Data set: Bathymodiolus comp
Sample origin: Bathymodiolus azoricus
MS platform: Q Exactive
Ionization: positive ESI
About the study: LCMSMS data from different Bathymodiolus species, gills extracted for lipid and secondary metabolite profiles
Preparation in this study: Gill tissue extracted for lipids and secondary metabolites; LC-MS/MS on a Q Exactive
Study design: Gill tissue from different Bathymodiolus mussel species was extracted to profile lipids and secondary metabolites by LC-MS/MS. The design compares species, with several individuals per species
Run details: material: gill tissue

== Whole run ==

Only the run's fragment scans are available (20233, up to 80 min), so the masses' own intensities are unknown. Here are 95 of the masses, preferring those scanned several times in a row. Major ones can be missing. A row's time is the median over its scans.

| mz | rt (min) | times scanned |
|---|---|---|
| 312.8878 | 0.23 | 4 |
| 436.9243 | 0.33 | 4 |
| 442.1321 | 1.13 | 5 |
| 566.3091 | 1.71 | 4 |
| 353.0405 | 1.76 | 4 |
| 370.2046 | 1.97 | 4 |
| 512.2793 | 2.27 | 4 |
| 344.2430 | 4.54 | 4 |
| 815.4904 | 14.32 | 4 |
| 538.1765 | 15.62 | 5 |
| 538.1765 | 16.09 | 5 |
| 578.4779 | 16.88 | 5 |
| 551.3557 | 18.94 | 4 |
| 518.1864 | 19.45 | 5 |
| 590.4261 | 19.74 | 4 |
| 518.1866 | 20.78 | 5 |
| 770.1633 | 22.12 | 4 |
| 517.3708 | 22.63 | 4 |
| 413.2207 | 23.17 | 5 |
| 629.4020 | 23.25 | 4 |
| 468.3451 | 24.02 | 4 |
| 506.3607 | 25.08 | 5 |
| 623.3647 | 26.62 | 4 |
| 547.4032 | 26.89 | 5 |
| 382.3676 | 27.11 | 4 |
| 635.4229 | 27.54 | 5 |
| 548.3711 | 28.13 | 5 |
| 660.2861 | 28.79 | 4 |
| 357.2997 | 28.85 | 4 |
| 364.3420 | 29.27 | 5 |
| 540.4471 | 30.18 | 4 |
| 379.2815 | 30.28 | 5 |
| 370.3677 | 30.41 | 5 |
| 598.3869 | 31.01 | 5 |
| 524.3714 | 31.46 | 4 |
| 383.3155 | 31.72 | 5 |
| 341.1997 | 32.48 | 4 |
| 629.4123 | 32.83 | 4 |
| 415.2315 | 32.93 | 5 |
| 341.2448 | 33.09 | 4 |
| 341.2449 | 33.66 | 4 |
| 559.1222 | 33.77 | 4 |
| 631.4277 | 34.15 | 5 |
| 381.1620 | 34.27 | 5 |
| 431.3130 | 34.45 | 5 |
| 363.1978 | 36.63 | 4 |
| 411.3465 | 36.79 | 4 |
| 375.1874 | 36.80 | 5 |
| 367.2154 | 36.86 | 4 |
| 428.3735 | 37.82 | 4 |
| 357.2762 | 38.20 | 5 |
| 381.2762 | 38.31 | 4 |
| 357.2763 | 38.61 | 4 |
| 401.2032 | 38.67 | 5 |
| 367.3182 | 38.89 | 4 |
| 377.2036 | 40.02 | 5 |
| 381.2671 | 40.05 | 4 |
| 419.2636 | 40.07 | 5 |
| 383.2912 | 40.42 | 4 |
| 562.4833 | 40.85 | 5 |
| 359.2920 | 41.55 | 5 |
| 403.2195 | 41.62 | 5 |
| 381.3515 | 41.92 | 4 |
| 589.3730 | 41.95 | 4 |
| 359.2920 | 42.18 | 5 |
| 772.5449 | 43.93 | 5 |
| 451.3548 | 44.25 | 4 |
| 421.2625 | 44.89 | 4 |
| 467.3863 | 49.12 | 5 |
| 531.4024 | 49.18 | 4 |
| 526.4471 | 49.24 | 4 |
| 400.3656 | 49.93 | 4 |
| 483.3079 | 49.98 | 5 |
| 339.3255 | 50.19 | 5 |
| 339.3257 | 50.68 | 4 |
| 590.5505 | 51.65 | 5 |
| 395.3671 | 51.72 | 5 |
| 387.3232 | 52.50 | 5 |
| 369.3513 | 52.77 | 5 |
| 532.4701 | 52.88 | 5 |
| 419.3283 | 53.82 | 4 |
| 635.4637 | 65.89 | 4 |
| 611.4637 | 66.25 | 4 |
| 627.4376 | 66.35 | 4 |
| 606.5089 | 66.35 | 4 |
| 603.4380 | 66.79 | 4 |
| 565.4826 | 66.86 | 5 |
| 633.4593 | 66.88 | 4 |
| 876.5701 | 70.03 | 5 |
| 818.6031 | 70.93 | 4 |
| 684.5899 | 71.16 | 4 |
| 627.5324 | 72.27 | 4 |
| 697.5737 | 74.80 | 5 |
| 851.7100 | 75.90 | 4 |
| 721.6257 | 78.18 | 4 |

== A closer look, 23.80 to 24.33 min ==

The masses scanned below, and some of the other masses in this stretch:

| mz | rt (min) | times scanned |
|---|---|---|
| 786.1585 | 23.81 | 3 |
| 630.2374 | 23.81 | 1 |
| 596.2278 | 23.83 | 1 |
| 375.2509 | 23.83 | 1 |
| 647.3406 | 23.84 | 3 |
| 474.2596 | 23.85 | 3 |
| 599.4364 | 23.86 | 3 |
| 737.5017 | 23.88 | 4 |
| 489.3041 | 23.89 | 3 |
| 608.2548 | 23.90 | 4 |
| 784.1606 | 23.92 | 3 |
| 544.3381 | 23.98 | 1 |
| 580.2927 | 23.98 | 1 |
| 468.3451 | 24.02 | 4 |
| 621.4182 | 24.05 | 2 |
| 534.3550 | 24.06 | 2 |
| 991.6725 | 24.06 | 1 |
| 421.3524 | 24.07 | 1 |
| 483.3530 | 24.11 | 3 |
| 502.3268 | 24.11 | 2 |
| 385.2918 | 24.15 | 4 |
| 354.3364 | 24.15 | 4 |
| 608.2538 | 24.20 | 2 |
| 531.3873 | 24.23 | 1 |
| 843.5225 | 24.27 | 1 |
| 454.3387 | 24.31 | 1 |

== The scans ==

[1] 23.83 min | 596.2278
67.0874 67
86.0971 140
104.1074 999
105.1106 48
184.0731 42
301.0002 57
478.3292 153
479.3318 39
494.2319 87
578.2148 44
Fragments with one fitting formula: 104.1074 C5H14NO+, 86.0971 C5H12N+. Commonly read as 104.1074 (choline), though other structures fit. Formula: undetermined. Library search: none.

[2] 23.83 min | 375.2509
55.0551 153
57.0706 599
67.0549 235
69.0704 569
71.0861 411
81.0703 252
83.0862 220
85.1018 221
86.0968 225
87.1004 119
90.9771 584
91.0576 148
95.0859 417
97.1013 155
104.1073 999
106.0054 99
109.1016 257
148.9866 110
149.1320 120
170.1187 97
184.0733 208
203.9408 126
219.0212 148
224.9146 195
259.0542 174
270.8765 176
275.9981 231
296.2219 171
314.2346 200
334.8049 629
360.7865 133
Fragments with one fitting formula: 109.1016 C8H13+, 104.1073 C5H14NO+, 97.1013 C7H13+, 95.0859 C7H11+, 86.0968 C5H12N+, 85.1018 C6H13+, 83.0862 C6H11+, 81.0703 C6H9+, 71.0861 C5H11+, 69.0704 C5H9+, 67.0549 C5H7+, 57.0706 C4H9+. Commonly read as 104.1073 (choline), though other structures fit. Formula: undetermined. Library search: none.

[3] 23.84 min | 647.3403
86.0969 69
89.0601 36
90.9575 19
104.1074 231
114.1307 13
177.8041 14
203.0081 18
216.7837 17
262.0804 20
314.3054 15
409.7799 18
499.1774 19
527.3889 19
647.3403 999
Fragments with one fitting formula: 104.1074 C5H14NO+, 89.0601 C4H9O2+, 86.0969 C5H12N+. Commonly read as 104.1074 (choline), 89.0601 (polyethylene glycol unit), 86.0969 (leucine or isoleucine immonium), though other structures fit. Formula: undetermined. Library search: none.

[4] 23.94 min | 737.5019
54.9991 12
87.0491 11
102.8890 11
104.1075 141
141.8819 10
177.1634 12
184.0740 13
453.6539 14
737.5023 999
The ion is C36H74NaO13+. This ion alone may not settle the call.

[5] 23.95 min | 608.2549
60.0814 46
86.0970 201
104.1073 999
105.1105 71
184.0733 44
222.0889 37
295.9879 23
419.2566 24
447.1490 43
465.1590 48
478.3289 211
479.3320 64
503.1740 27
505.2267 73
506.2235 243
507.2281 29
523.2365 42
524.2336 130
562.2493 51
Fragments with one fitting formula: 104.1073 C5H14NO+, 86.0970 C5H12N+. Commonly read as 104.1073 (choline), though other structures fit. Formula: undetermined. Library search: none.

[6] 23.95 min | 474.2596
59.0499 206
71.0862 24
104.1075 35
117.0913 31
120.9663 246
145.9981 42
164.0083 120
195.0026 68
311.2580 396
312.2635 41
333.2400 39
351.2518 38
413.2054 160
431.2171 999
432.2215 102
A weak lead: LPE 16:1, C21H42NO7P, [M+Na]+.
Fragment ions: 59.0499 = C3H7O+ | 145.9981 = C2H6NNaO3P+ | 164.0083 = C2H8NNaO4P+ | 195.0026 = C3H9NaO6P+ | 311.2580 = C19H35O3+ loss of C2H7NNaO4P | 431.2171 = C19H37NaO7P+ loss of C2H5N

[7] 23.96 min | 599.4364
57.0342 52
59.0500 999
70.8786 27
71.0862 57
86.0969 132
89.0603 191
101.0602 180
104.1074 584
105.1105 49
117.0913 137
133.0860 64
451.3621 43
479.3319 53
Fragments with one fitting formula: 133.0860 C6H13O3+, 117.0913 C6H13O2+, 104.1074 C5H14NO+, 101.0602 C5H9O2+, 89.0603 C4H9O2+, 86.0969 C5H12N+, 71.0862 C5H11+, 57.0342 C3H5O+. Commonly read as 104.1074 (choline), 89.0603 (polyethylene glycol unit), though other structures fit. Formula: undetermined. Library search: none.

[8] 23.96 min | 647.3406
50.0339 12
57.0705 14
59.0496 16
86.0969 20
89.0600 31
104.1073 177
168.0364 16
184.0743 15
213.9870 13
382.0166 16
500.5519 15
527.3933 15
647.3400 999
Fragments with one fitting formula: 104.1073 C5H14NO+, 89.0600 C4H9O2+, 86.0969 C5H12N+, 59.0496 C3H7O+, 57.0705 C4H9+. Commonly read as 104.1073 (choline), 89.0600 (polyethylene glycol unit), though other structures fit. Formula: undetermined. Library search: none.

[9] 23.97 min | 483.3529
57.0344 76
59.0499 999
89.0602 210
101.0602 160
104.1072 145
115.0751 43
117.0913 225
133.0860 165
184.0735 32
[M+H]+ of C24H50O9; probably PPG (8), CC(O)COC(C)COC(C)COC(C)COC(C)COC(C)COC(C)COC(C)CO or a near isomer. Class: Organooxygen compounds.
Fragment ions: 57.0344 = C3H5O+ | 59.0499 = C3H7O+ | 89.0602 = C4H9O2+ | 101.0602 = C5H9O2+ | 115.0751 = C6H11O2+ | 117.0913 = C6H13O2+ | 133.0860 = C6H13O3+
Possible structures for C24H50O9 [M+H]+ (probability): PPG (8), CC(O)COC(C)COC(C)COC(C)COC(C)COC(C)COC(C)COC(C)CO: 0.25 | CC(O)COC(C)COC(C)COC(C)COCC(C)OCC(C)OCC(C)OCC(C)O: 0.12 | other: 0.63

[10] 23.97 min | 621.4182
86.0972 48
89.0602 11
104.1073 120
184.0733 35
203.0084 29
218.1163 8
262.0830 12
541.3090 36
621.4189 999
Fragments with one fitting formula: 104.1073 C5H14NO+, 89.0602 C4H9O2+, 86.0972 C5H12N+. Commonly read as 104.1073 (choline), though other structures fit. Formula: undetermined. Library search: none.

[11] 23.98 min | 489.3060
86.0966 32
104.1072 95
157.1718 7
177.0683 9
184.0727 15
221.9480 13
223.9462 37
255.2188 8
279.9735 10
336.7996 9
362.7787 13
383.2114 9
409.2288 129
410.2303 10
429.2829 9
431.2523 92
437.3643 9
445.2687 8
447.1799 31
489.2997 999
Fragments with one fitting formula: 104.1072 C5H14NO+, 86.0966 C5H12N+. Commonly read as 104.1072 (choline), though other structures fit. Formula: undetermined. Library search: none.

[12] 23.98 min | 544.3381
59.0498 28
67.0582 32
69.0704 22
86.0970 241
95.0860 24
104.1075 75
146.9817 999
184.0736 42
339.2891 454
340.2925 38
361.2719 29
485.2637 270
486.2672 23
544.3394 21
Likely the lipid LPC 18:1 (C26H52NO7P, [M+Na]+).
Fragment ions: 86.0970 = C5H12N+ | 104.1075 = C5H14NO+ | 146.9817 = C2H5NaO4P+ | 485.2637 = C23H43NaO7P+ loss of C3H9N | 544.3394 = C26H52NNaO7P+ precursor

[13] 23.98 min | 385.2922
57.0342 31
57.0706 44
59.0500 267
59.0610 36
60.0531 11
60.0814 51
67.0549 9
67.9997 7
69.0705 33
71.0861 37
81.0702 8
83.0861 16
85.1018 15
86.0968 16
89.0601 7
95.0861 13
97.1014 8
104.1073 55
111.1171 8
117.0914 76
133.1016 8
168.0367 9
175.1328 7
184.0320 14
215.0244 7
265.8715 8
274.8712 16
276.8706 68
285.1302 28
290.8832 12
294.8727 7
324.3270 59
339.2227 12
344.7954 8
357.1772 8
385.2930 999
Fragments with one fitting formula: 117.0914 C6H13O2+, 104.1073 C5H14NO+, 86.0968 C5H12N+, 85.1018 C6H13+, 83.0861 C6H11+, 71.0861 C5H11+, 69.0705 C5H9+, 60.0814 C3H10N+, 59.0610 C2H7N2+, 57.0706 C4H9+, 57.0342 C3H5O+. Commonly read as 104.1073 (choline), though other structures fit. Formula: undetermined. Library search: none.

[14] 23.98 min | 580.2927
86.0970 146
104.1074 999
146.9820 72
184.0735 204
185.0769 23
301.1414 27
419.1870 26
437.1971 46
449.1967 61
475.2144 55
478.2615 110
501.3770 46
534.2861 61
Fragments with one fitting formula: 104.1074 C5H14NO+, 86.0970 C5H12N+. Commonly read as 104.1074 (choline), though other structures fit. Formula: undetermined. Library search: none.

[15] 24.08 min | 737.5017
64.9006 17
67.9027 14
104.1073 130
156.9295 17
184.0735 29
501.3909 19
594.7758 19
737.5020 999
Tentative composition C36H74NaO13+. This ion alone may not settle the call.

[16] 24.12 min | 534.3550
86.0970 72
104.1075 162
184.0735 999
Likely formula C27H52NO7P ([M+H]+, ion C27H53NO7P+). Class: Glycerophospholipids.
Fragment ions: 86.0970 = C5H12N+ | 104.1075 = C5H14NO+ | 184.0735 = C5H15NO4P+

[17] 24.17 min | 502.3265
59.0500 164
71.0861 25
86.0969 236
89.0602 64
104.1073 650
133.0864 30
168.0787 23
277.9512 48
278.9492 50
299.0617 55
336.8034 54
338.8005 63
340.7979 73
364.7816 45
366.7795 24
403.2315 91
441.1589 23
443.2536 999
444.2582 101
Likely formula C24H50NO6P ([M+Na]+, ion C24H50NNaO6P+). Class: Glycerophospholipids.
Fragment ions: 59.0500 = C3H7O+ | 86.0969 = C5H12N+ | 104.1073 = C5H14NO+ | 443.2536 = C21H41NaO6P+ loss of C3H9N

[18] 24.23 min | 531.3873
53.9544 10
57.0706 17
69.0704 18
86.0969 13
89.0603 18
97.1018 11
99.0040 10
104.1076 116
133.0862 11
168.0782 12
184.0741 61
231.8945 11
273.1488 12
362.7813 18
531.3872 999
Fragments with one fitting formula: 133.0862 C6H13O3+, 104.1076 C5H14NO+, 97.1018 C7H13+, 89.0603 C4H9O2+, 86.0969 C5H12N+, 69.0704 C5H9+, 57.0706 C4H9+. Commonly read as 104.1076 (choline), 89.0603 (polyethylene glycol unit), though other structures fit. Formula: undetermined. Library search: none.

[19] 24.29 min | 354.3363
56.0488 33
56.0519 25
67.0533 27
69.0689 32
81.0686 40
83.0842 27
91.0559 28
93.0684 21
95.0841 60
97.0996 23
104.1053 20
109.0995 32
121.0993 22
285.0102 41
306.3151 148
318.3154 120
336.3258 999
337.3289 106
A weak lead: SPB 22:2;O2, C22H43NO2, [M+H]+. A better scan would help confirm this.
Fragment ions: 318.3154 = C22H40N+ loss of 2 H2O | 336.3258 = C22H42NO+ loss of H2O

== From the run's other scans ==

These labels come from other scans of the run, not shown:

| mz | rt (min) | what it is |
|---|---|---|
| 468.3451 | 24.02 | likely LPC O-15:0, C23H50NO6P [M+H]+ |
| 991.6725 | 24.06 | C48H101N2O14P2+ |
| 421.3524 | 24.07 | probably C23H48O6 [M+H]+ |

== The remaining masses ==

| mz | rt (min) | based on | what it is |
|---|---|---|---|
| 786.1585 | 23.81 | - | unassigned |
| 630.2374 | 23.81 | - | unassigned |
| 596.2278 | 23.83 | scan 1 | unassigned |
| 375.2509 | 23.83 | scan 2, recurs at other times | unassigned (perhaps background, or a peak's tail) |
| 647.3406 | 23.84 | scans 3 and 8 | unassigned |
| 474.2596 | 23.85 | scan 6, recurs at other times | tentatively LPE 16:1, C21H42NO7P [M+Na]+ (perhaps background, or a peak's tail) |
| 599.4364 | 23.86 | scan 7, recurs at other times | unassigned (perhaps background, or a peak's tail) |
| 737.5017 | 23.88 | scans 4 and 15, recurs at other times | probably C36H74NaO13+ (perhaps background, or a peak's tail) |
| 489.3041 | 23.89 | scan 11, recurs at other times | unassigned (perhaps background, or a peak's tail) |
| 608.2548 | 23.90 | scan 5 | unassigned |
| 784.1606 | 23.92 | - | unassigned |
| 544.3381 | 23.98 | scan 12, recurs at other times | likely LPC 18:1, C26H52NO7P [M+Na]+ (perhaps background, or a peak's tail) |
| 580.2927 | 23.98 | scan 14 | unassigned |
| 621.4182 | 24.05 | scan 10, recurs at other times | unassigned (perhaps background, or a peak's tail) |
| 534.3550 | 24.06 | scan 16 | probably C27H52NO7P [M+H]+ |
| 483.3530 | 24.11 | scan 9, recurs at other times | likely PPG (8) or an isomer, C24H50O9 [M+H]+, usually a lab contaminant (perhaps background, or a peak's tail) |
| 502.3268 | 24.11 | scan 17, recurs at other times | probably C24H50NO6P [M+Na]+ (perhaps background, or a peak's tail) |
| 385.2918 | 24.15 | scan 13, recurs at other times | unassigned (perhaps background, or a peak's tail) |
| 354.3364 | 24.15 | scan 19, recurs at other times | tentatively SPB 22:2;O2, C22H43NO2 [M+H]+ (perhaps background, or a peak's tail) |
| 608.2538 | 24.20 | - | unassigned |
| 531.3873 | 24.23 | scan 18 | unassigned |
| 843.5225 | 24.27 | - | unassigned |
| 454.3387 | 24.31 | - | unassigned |